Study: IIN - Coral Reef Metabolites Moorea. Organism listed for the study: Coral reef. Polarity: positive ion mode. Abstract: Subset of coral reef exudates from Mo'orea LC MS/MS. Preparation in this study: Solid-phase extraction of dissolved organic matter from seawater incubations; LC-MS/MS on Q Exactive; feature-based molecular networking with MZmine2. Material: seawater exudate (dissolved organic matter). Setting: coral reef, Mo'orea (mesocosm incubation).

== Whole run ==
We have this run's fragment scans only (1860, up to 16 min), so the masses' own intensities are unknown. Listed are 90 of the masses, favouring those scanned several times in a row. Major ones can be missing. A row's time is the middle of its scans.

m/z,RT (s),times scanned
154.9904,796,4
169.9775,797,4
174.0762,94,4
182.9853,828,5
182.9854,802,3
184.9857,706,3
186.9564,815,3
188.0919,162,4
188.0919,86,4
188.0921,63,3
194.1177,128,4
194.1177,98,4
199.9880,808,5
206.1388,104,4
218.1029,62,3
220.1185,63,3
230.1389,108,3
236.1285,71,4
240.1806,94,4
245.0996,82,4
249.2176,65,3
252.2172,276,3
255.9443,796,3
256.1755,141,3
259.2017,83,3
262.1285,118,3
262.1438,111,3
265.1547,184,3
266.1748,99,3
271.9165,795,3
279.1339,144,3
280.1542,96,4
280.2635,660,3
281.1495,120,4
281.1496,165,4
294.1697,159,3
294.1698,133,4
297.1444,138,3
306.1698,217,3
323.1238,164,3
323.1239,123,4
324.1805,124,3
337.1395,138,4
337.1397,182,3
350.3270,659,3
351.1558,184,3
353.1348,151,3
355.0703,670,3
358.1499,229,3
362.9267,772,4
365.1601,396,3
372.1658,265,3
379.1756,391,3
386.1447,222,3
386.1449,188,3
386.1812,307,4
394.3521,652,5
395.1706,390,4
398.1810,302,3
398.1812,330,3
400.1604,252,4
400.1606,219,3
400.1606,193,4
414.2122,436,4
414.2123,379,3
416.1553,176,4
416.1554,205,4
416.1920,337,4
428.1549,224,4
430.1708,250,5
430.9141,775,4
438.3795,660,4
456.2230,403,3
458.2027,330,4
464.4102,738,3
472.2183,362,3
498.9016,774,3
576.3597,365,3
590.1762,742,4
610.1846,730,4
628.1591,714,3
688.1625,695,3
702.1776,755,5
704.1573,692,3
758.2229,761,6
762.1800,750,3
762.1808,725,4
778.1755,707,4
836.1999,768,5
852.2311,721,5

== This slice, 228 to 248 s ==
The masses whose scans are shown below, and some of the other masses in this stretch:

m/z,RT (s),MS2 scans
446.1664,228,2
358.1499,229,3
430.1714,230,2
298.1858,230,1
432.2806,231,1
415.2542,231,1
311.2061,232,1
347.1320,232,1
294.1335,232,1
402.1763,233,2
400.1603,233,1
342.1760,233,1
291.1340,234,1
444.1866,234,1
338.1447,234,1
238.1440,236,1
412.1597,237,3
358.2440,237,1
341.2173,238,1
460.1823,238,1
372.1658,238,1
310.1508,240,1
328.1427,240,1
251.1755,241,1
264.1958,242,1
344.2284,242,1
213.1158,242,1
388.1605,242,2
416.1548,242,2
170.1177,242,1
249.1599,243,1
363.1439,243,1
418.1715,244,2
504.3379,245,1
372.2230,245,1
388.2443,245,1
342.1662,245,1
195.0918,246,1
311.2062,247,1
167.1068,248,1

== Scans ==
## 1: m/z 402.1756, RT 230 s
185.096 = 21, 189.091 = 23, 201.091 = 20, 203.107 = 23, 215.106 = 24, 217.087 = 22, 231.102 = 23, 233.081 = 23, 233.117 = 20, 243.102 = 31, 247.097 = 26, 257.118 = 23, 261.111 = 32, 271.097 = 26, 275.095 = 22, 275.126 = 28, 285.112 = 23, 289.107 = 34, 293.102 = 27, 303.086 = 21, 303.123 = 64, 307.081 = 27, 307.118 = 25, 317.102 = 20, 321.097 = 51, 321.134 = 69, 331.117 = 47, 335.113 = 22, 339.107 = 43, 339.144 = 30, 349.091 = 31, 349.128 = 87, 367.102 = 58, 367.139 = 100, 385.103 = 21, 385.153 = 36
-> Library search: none. Tentative formulas, best first: C18H28NO9+ 0.74. The first would be C18H24O9 as [M+NH4]+. Under C18H28NO9+: assigned ions: 367.139 C18H23O8+, 349.128 C18H21O7+, 339.144 C17H23O7+, 339.107 C16H19O8+, 335.113 C17H19O7+, 331.117 C18H19O6+, 321.134 C17H21O6+, 321.097 C16H17O7+, 317.102 C17H17O6+, 307.118 C16H19O6+, 307.081 C15H15O7+, 303.123 C17H19O5+, 303.086 C16H15O6+, 293.102 C15H17O6+, 289.107 C16H17O5+, 285.112 C17H17O4+, 271.097 C16H15O4+, 257.118 C16H17O3+, 243.102 C15H15O3+, 233.117 C14H17O3+, 217.087 C13H13O3+, 215.106 C14H15O2+, 203.107 C13H15O2+, 201.091 C13H13O2+, 189.091 C12H13O2+, 185.096 C13H13O+. Neutral losses: H2O + NH3 to 367.139.

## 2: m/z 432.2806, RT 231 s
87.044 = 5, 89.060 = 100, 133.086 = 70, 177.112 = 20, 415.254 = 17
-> [M+NH4]+ of C18H38O10, probably Nonaethylene glycol, OCCOCCOCCOCCOCCOCCOCCOCCOCCO. (p = 0.88). Likely class: Organooxygen compounds.
Chance of each structure for C18H38O10 [M+NH4]+:
  Nonaethylene glycol, OCCOCCOCCOCCOCCOCCOCCOCCOCCO (0.88)
  not listed (0.12)
Peaks:
  m/z 87.044 C4H7O2+
  m/z 89.060 C4H9O2+
  m/z 133.086 C6H13O3+
  m/z 177.112 C8H17O4+
  m/z 415.254 C18H39O10+ (NH3 lost)

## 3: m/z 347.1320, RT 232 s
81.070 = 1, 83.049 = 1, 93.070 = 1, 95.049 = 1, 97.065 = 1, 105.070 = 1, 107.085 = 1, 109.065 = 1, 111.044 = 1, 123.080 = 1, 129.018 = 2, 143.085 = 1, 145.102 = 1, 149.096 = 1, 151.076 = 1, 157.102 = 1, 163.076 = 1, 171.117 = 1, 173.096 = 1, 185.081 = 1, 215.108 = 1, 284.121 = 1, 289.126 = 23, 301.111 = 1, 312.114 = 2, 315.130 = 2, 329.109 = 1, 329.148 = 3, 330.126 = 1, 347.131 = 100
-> Likely formula C13H24O9 ([M+Na]+, ion C13H24NaO9+). (p = 0.85). Likely class: Carboxylic acids and derivatives. Another ion of the same compound would help confirm this.
Peaks:
  m/z 81.070 C6H9+
  m/z 83.049 C5H7O+
  m/z 93.070 C7H9+
  m/z 95.049 C6H7O+
  m/z 97.065 C6H9O+
  m/z 105.070 C8H9+
  m/z 107.085 C8H11+
  m/z 109.065 C7H9O+
  m/z 111.044 C6H7O2+
  m/z 123.080 C8H11O+
  m/z 129.018 C5H5O4+
  m/z 143.085 C11H11+
  m/z 145.102 C11H13+
  m/z 149.096 C10H13O+
  m/z 151.076 C9H11O2+
  m/z 157.102 C12H13+
  m/z 163.076 C10H11O2+
  m/z 171.117 C13H15+
  m/z 173.096 C12H13O+
  m/z 185.081 C9H13O4+
  m/z 289.126 C11H22NaO7+ (C2H2O2 lost)
  m/z 347.131 precursor

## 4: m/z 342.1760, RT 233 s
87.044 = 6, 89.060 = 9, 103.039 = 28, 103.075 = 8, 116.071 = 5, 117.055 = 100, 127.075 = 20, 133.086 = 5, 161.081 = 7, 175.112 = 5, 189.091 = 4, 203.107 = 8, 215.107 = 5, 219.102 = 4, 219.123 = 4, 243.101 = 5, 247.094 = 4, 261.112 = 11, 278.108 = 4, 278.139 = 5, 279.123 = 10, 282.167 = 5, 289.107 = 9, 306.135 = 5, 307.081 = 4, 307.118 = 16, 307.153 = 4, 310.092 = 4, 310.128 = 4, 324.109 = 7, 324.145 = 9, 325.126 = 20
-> Elutes with scan 3, and together they fit one molecule, C13H24O9, as [M+Na]+ there and [M+NH4]+ here. Tentatively COC(=O)COCCOCCOCCOCCOCC(=O)O or a related isomer (C13H24O9, [M+NH4]+). (p = 0.50). Likely class: Carboxylic acids and derivatives.
Chance of each structure for C13H24O9 [M+NH4]+:
  COC(=O)COCCOCCOCCOCCOCC(=O)O (0.24)
  not listed (0.76)
Peaks:
  m/z 87.044 C4H7O2+
  m/z 89.060 C4H9O2+
  m/z 103.039 C4H7O3+
  m/z 103.075 C5H11O2+
  m/z 117.055 C5H9O3+
  m/z 127.075 C7H11O2+
  m/z 133.086 C6H13O3+
  m/z 161.081 C7H13O4+
  m/z 175.112 C12H15O+
  m/z 219.123 C10H19O5+

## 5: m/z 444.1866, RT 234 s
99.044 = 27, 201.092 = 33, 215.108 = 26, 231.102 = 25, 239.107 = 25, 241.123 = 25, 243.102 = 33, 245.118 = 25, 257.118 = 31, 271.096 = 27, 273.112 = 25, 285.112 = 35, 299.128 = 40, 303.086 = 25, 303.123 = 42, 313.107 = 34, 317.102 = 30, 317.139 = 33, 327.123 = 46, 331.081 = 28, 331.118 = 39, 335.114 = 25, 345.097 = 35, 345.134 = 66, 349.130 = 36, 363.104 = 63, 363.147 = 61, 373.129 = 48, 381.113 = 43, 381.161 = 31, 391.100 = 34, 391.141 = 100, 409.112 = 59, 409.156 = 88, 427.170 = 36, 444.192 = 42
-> Likely formula C20H26O10 ([M+NH4]+, ion C20H30NO10+). (p = 0.96).
Peaks:
  m/z 99.044 C5H7O2+
  m/z 201.092 C13H13O2+
  m/z 215.108 C14H15O2+
  m/z 231.102 C14H15O3+
  m/z 239.107 C16H15O2+
  m/z 241.123 C16H17O2+
  m/z 243.102 C15H15O3+
  m/z 245.118 C15H17O3+
  m/z 285.112 C17H17O4+
  m/z 299.128 C18H19O4+
  m/z 303.123 C17H19O5+
  m/z 313.107 C18H17O5+
  m/z 317.102 C17H17O6+
  m/z 317.139 C18H21O5+
  m/z 327.123 C19H19O5+
  m/z 331.081 C17H15O7+
  m/z 331.118 C18H19O6+
  m/z 335.114 C17H19O7+
  m/z 345.097 C18H17O7+
  m/z 345.134 C19H21O6+
  m/z 373.129 C20H21O7+
  m/z 444.192 precursor

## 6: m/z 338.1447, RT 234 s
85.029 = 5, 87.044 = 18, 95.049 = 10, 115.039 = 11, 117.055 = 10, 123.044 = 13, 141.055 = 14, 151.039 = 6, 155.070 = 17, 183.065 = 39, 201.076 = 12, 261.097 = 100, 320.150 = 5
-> Tentative composition C13H24NO9+. (p = 0.89).
Peaks:
  m/z 85.029 C4H5O2+
  m/z 87.044 C4H7O2+
  m/z 95.049 C6H7O+
  m/z 115.039 C5H7O3+
  m/z 117.055 C5H9O3+
  m/z 123.044 C7H7O2+
  m/z 141.055 C7H9O3+
  m/z 151.039 C8H7O3+
  m/z 155.070 C8H11O3+
  m/z 183.065 C9H11O4+
  m/z 201.076 C9H13O5+
  m/z 261.097 C11H17O7+ (C2H7NO2 lost)

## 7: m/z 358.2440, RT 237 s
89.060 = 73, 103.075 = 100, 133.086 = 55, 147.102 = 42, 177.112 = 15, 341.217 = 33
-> [M+NH4]+ of C15H32O8, probably COCCOCCOCCOCCOCCOCCOCCO. (p = 0.76). Likely class: Organooxygen compounds.
Chance of each structure for C15H32O8 [M+NH4]+:
  COCCOCCOCCOCCOCCOCCOCCO (0.76)
  not listed (0.24)
Peaks:
  m/z 89.060 C4H9O2+
  m/z 103.075 C5H11O2+
  m/z 133.086 C6H13O3+
  m/z 147.102 C7H15O3+
  m/z 177.112 C8H17O4+
  m/z 341.217 C15H33O8+ (NH3 lost)

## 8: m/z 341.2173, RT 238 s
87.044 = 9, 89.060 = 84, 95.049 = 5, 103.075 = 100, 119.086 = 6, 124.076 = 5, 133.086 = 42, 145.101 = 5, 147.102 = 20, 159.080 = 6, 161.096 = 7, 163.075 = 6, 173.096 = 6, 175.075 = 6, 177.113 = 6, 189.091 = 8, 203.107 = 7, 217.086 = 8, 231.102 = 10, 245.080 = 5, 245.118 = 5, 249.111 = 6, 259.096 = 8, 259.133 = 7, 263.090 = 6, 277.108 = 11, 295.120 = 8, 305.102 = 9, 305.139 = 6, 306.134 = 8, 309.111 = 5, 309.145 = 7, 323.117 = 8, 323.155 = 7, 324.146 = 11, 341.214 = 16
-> Elutes with scan 7, and together they fit one molecule, C15H32O8, as [M+NH4]+ there and [M+H]+ here. Tentatively COCCOCCOCCOCCOCCOCCOCCO or a related isomer (C15H32O8, [M+H]+). (p = 0.51).
Chance of each structure for C15H32O8 [M+H]+:
  COCCOCCOCCOCCOCCOCCOCCO (0.39)
  not listed (0.61)
Peaks:
  m/z 87.044 C4H7O2+
  m/z 89.060 C4H9O2+
  m/z 95.049 C6H7O+
  m/z 103.075 C5H11O2+
  m/z 119.086 C9H11+
  m/z 133.086 C6H13O3+
  m/z 145.101 C11H13+
  m/z 147.102 C7H15O3+
  m/z 159.080 C11H11O+
  m/z 161.096 C11H13O+
  m/z 163.075 C10H11O2+
  m/z 173.096 C12H13O+
  m/z 175.075 C11H11O2+
  m/z 177.113 C8H17O4+
  m/z 341.214 precursor

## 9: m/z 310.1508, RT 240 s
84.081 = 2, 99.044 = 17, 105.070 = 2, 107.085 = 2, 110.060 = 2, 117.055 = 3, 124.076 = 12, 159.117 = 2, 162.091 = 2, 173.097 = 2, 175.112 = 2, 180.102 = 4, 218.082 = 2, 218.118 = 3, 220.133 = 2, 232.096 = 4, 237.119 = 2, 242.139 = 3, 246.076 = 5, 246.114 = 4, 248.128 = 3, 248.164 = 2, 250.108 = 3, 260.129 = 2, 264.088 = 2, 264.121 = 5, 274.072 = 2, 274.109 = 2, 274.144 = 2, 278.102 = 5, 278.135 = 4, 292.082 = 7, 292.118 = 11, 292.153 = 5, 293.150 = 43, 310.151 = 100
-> Tentative composition C12H24NO8+. A better scan would help confirm this.

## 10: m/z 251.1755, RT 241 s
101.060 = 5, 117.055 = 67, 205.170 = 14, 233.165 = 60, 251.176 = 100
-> Likely formula C14H22N2O2 ([M+H]+, ion C14H23N2O2+). (p = 0.95).
Peaks:
  m/z 101.060 C5H9O2+
  m/z 205.170 C13H21N2+ (CH2O2 lost)
  m/z 233.165 C14H21N2O+ (H2O lost)
  m/z 251.176 precursor

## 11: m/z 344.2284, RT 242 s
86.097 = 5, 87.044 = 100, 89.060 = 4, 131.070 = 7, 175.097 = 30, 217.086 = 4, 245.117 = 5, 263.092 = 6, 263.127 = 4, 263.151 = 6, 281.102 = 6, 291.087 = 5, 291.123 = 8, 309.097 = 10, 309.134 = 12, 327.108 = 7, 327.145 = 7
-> Tentatively heptaethylene glycol, OCCOCCOCCOCCOCCOCCOCCO (C14H30O8, [M+NH4]+). (p = 0.67).
Chance of each structure for C14H30O8 [M+NH4]+:
  heptaethylene glycol, OCCOCCOCCOCCOCCOCCOCCO (0.67)
  not listed (0.33)
Peaks:
  m/z 87.044 C4H7O2+
  m/z 89.060 C4H9O2+
  m/z 131.070 C6H11O3+
  m/z 175.097 C8H15O4+

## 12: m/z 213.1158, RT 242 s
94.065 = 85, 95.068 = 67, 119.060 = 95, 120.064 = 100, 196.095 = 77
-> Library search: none. No confident formula. Fragments with one fitting formula: 94.065 C6H8N+.

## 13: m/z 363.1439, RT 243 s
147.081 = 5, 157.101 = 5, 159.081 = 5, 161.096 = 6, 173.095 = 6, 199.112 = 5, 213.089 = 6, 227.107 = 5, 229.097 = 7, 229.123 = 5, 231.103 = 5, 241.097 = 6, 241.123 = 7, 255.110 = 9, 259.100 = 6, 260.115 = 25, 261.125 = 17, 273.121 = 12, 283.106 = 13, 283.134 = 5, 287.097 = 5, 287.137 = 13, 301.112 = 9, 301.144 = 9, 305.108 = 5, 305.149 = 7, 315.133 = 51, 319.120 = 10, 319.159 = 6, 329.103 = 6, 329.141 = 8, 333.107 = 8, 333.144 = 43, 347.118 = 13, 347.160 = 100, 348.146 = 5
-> Likely formula C19H22O7 ([M+H]+, ion C19H23O7+). Some main peaks are unassigned, so the spectrum may be mixed.

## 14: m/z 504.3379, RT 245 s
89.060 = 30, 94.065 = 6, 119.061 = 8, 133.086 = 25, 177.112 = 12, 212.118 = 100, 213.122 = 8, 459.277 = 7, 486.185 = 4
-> Tentative composition C22H50NO11+.

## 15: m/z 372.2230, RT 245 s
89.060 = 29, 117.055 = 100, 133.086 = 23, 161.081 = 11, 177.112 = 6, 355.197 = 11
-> [M+NH4]+ of C15H30O9, probably COC(=O)COCCOCCOCCOCCOCCOCCO. (p = 0.73). Likely class: Carboxylic acids and derivatives.
Chance of each structure for C15H30O9 [M+NH4]+:
  COC(=O)COCCOCCOCCOCCOCCOCCO (0.73)
  O=C(O)CCOCCOCCOCCOCCOCCOCCO (0.05)
  not listed (0.22)
Peaks:
  m/z 89.060 C4H9O2+
  m/z 117.055 C5H9O3+
  m/z 133.086 C6H13O3+
  m/z 161.081 C7H13O4+
  m/z 177.112 C8H17O4+
  m/z 355.197 C15H31O9+ (NH3 lost)

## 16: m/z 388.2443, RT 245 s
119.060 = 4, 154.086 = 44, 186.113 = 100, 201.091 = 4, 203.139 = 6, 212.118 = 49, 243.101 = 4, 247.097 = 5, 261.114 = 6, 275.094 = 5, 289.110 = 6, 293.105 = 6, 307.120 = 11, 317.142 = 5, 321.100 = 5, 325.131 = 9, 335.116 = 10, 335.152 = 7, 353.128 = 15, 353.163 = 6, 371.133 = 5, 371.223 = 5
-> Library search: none. Tentative formulas, best first: C18H34N3O6+ 0.38. Fragments with one fitting formula: 154.086 C8H12NO2+.

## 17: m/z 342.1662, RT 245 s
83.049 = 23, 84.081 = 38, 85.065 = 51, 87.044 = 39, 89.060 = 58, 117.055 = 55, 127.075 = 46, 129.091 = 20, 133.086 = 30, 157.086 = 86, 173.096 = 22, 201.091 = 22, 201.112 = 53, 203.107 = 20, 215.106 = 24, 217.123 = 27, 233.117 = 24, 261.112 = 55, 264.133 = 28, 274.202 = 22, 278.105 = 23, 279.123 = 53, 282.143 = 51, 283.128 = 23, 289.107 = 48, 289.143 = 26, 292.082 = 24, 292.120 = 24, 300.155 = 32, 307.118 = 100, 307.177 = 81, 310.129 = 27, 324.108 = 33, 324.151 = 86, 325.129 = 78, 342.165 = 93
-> Tentative composition C15H24N3O6+. A better scan would help confirm this.

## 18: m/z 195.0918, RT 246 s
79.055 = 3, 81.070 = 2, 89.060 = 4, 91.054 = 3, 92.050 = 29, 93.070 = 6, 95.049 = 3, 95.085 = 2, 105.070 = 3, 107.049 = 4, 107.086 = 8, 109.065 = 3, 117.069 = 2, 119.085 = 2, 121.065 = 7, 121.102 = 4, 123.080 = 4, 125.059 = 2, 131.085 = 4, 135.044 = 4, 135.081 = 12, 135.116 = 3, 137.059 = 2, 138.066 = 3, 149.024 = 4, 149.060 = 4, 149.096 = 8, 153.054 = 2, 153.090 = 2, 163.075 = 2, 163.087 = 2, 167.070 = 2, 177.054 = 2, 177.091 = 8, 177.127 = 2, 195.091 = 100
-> Composition C13H11N2+; not identified further.

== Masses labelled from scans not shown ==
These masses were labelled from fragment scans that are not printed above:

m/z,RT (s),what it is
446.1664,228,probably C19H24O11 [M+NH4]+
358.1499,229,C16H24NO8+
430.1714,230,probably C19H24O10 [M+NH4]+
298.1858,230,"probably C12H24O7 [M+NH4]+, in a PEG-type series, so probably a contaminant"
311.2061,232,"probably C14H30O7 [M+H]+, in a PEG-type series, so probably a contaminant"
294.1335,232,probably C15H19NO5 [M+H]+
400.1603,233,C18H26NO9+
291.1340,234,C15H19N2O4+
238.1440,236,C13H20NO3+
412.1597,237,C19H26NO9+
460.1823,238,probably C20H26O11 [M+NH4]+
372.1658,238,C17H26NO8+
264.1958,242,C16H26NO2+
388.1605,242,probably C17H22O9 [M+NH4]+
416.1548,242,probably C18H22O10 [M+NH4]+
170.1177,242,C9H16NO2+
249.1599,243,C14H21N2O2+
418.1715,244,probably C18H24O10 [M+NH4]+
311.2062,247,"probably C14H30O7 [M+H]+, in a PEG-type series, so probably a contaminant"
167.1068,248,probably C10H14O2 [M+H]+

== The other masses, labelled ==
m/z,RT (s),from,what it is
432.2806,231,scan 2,"likely Nonaethylene glycol, C18H38O10 [M+NH4]+, usually a lab contaminant"
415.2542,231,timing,"probably [M+H]+ of the molecule that gives 432.2806 (likely Nonaethylene glycol), usually a lab contaminant"
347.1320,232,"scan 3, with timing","probably [M+Na]+ of the molecule that gives 342.1760 (tentatively COC(=O)COCCOCCOCCOCCOCC(=O)O or an isomer), usually a lab contaminant"
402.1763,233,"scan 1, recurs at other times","not assigned (perhaps background, or a peak's tail)"
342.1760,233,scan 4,"tentatively COC(=O)COCCOCCOCCOCCOCC(=O)O or an isomer, C13H24O9 [M+NH4]+, usually a lab contaminant"
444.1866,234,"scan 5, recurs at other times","probably C20H26O10 [M+NH4]+ (perhaps background, or a peak's tail)"
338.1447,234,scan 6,tentatively C13H24NO9+
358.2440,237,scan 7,"likely COCCOCCOCCOCCOCCOCCOCCO, C15H32O8 [M+NH4]+, usually a lab contaminant"
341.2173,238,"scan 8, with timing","probably [M+H]+ of the molecule that gives 358.2440 (likely COCCOCCOCCOCCOCCOCCOCCO), usually a lab contaminant"
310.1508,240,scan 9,tentatively C12H24NO8+
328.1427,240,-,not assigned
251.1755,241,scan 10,probably C14H22N2O2 [M+H]+
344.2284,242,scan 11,"tentatively heptaethylene glycol, C14H30O8 [M+NH4]+, usually a lab contaminant"
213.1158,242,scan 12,not assigned
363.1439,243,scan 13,probably C19H22O7 [M+H]+ (the spectrum may be mixed)
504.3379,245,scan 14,"tentatively C22H50NO11+, in a PEG-type series, so probably a contaminant"
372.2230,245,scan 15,"likely COC(=O)COCCOCCOCCOCCOCCOCCO, C15H30O9 [M+NH4]+, usually a lab contaminant"
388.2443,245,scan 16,not assigned
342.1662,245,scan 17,tentatively C15H24N3O6+
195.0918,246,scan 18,probably C13H11N2+

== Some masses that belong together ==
- At 231 s, 2 masses probably come from one molecule, likely Nonaethylene glycol (C18H38O10), usually a lab contaminant: 432.2806 [M+NH4]+ and 415.2542 [M+H]+.
- At 233 s, 2 masses probably come from one molecule, tentatively COC(=O)COCCOCCOCCOCCOCC(=O)O or an isomer (C13H24O9), usually a lab contaminant: 342.1760 [M+NH4]+ and 347.1320 [M+Na]+.
- At 237 s, 2 masses probably come from one molecule, likely COCCOCCOCCOCCOCCOCCOCCO (C15H32O8), usually a lab contaminant: 358.2440 [M+NH4]+ and 341.2173 [M+H]+.